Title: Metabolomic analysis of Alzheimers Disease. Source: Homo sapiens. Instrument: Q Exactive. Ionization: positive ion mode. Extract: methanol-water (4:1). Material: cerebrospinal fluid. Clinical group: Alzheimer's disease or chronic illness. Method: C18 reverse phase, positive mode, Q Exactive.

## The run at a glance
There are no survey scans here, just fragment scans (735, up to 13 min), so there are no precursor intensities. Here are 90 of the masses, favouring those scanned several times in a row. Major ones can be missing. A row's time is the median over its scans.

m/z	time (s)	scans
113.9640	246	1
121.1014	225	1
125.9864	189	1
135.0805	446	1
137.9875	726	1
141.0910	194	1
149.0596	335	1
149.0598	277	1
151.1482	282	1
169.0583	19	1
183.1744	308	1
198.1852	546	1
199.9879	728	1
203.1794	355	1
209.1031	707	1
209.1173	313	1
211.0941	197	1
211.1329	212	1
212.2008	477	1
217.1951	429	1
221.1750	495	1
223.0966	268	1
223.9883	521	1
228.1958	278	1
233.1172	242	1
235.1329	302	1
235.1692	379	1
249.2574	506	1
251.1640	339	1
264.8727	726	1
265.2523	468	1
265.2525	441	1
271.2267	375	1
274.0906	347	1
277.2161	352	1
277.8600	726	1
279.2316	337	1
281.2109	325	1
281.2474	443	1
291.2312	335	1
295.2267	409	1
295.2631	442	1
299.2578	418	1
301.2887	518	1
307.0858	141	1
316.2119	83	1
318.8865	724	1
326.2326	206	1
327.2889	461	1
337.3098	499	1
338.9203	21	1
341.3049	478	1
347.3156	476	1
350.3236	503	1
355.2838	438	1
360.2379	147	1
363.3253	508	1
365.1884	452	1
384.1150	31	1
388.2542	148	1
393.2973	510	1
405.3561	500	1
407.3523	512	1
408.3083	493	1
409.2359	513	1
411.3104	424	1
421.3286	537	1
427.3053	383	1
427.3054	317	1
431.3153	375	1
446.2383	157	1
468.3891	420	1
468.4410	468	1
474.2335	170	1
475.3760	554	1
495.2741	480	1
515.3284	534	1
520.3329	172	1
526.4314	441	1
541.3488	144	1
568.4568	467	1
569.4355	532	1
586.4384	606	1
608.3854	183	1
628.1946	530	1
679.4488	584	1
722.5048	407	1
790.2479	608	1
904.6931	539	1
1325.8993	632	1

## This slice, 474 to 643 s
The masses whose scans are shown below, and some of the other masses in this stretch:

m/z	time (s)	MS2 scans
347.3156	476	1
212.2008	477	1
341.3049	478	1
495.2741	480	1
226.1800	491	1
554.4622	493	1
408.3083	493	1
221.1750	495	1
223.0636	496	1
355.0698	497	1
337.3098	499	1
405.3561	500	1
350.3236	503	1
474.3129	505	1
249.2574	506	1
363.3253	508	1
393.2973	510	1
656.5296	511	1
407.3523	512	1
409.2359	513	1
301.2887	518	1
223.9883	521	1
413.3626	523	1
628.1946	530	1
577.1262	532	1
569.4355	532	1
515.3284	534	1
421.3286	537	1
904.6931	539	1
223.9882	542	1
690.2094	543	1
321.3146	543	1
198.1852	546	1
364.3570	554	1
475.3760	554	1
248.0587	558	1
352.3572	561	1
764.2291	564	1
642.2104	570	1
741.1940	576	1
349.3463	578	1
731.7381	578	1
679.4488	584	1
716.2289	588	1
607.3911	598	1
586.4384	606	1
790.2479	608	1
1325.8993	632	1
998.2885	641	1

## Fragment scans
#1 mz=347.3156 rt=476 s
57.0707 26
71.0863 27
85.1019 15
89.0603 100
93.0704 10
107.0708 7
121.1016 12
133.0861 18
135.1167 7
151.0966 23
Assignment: Tentatively 2-[2-(2-tetradecoxyethoxy)ethoxy]ethanol, CCCCCCCCCCCCCCOCCOCCOCCO or a related isomer (C20H42O4, [M+H]+). Class: Organooxygen compounds.
Peak assignments: 151.0966: C6H15O4+ | 135.1167: C10H15+ | 121.1016: C9H13+ | 107.0708: C4H11O3+ | 93.0704: C7H9+ | 85.1019: C6H13+ | 71.0863: C5H11+ | 57.0707: C4H9+

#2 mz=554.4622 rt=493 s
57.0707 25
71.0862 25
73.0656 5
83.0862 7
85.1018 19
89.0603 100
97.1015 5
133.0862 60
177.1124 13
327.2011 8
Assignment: Tentatively CCCCCCCCCCCCCCCOCCOCCOCCOCCOCCOCCOCCO or a related isomer (C29H60O8, [M+NH4]+). Class: Organooxygen compounds.
Peak assignments: 97.1015: C7H13+ | 85.1018: C6H13+ | 83.0862: C6H11+ | 73.0656: C4H9O+ | 71.0862: C5H11+ | 57.0707: C4H9+

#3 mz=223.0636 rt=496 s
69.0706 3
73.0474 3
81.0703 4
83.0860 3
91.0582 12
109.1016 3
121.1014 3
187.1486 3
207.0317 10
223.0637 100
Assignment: By mass alone: 83.0860 C6H11+, 81.0703 C6H9+, 69.0706 C5H9+.

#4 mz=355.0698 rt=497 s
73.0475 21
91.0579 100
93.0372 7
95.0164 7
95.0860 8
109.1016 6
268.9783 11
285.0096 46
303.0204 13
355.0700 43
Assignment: Likely siloxane background ion.

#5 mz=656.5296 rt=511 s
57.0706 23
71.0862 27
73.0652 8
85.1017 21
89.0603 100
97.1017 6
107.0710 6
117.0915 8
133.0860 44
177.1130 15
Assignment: Likely CCCCCCCCCCCCCCCCOCCOCCOCCOCCOCCOCCOCCOCCOCCO or a close isomer (C34H70O10, [M+NH4]+). Class: Organooxygen compounds.
Peak assignments: 117.0915: C6H13O2+ | 107.0710: C4H11O3+ | 97.1017: C7H13+ | 85.1017: C6H13+ | 73.0652: C4H9O+ | 71.0862: C5H11+ | 57.0706: C4H9+

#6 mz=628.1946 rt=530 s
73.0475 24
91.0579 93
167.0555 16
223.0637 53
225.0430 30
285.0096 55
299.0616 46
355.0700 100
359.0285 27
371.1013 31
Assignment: Likely siloxane background ion.

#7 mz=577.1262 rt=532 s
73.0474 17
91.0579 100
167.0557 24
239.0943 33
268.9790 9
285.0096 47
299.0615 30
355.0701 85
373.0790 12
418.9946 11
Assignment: Likely siloxane background ion.

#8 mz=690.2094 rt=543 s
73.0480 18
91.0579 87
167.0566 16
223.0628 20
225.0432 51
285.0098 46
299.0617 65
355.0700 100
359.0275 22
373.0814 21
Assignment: Likely siloxane background ion.

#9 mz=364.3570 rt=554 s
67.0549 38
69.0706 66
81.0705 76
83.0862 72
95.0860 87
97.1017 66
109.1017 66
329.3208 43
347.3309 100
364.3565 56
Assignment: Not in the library, but it fragments like FA 22:1 amide offset by +26.0157 = +C2H2. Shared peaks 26, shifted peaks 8. Likely C24H45NO, observed as [M+H]+. Reads as C2H2 more (two carbons and a double bond). The link is tentative.
Peak assignments: 364.3565: precursor | 347.3309: C24H43O+ | 329.3208: C24H41+ | 109.1017: C8H13+ | 97.1017: C7H13+ | 95.0860: C7H11+ | 83.0862: C6H11+ | 81.0705: C6H9+ | 69.0706: C5H9+ | 67.0549: C5H7+

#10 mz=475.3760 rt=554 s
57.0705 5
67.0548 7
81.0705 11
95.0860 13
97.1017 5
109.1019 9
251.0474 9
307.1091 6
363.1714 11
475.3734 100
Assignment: By mass alone: 109.1019 C8H13+, 97.1017 C7H13+, 95.0860 C7H11+, 81.0705 C6H9+, 67.0548 C5H7+, 57.0705 C4H9+.

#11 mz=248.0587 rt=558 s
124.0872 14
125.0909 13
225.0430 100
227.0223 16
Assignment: Likely siloxane background ion.

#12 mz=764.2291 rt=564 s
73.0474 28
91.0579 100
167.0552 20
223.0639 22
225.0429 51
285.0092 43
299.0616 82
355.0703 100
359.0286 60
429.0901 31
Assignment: Likely siloxane background ion.

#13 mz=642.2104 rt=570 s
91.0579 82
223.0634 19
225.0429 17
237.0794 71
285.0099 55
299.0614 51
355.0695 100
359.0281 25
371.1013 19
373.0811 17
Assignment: Likely siloxane background ion.

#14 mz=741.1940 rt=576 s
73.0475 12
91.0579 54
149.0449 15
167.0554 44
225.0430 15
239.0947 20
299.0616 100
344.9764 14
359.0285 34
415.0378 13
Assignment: Likely siloxane background ion.

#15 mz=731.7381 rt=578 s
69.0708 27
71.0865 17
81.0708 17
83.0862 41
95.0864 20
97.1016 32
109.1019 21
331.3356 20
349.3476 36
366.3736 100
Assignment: Tentatively the lipid FA 24:1 amide (C24H47NO, [2M+H]+). This ion alone may not settle the call.
Peak assignments: 366.3736: C24H48NO+ | 349.3476: C24H45O+ | 109.1019: C8H13+ | 97.1016: C7H13+ | 95.0864: C7H11+ | 83.0862: C6H11+ | 81.0708: C6H9+ | 71.0865: C5H11+ | 69.0708: C5H9+

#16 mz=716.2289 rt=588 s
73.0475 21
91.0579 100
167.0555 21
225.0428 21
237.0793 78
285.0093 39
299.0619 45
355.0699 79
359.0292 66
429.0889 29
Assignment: Likely siloxane background ion.

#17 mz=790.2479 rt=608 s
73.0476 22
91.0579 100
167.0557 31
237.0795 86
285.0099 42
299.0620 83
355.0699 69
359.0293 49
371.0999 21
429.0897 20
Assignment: Likely siloxane background ion.

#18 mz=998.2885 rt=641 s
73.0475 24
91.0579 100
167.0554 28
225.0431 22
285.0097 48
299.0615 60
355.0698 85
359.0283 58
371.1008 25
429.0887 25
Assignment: Likely siloxane background ion.

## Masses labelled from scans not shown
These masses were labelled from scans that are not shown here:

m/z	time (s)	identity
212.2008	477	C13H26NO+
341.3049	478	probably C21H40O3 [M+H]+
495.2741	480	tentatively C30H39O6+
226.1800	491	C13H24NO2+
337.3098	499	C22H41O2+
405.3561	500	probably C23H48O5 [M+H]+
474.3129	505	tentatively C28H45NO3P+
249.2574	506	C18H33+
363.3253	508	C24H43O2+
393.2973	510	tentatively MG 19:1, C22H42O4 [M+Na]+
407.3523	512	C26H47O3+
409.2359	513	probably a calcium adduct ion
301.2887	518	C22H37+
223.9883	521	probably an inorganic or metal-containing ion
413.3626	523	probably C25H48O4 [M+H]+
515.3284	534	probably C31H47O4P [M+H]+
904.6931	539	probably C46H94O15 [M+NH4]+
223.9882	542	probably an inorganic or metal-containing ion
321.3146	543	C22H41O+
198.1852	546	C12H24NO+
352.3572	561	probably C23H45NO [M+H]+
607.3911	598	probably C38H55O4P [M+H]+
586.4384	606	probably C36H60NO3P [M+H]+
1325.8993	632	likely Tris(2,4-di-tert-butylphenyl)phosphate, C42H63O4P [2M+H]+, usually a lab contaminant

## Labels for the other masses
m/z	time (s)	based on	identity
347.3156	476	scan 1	tentatively 2-[2-(2-tetradecoxyethoxy)ethoxy]ethanol or an isomer, C20H42O4 [M+H]+, usually a lab contaminant
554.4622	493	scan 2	tentatively CCCCCCCCCCCCCCCOCCOCCOCCOCCOCCOCCOCCO or an isomer, C29H60O8 [M+NH4]+, usually a lab contaminant
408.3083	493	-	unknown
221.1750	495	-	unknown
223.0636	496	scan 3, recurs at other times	unknown (perhaps background, or a peak's tail)
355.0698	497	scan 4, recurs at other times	probably a siloxane background ion (perhaps background, or a peak's tail)
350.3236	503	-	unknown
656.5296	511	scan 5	likely CCCCCCCCCCCCCCCCOCCOCCOCCOCCOCCOCCOCCOCCOCCO or an isomer, C34H70O10 [M+NH4]+, usually a lab contaminant
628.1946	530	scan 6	probably a siloxane background ion
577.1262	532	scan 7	probably a siloxane background ion
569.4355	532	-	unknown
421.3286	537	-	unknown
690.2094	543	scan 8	probably a siloxane background ion
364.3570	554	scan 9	probably C24H45NO [M+H]+
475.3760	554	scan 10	unknown
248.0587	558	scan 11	probably a siloxane background ion
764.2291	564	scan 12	probably a siloxane background ion
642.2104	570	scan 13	probably a siloxane background ion
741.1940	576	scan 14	probably a siloxane background ion
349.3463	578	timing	probably [M+H-NH3]+ of the molecule that gives 731.7381 (tentatively FA 24:1 amide), usually a lab contaminant
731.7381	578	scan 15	tentatively FA 24:1 amide, C24H47NO [2M+H]+, usually a lab contaminant
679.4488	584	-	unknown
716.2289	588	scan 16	probably a siloxane background ion
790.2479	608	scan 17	probably a siloxane background ion
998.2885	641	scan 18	probably a siloxane background ion

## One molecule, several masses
- At 578 s, 2 masses probably come from one molecule, tentatively FA 24:1 amide (C24H47NO), usually a lab contaminant: 731.7381 [2M+H]+ and 349.3463 [M+H-NH3]+.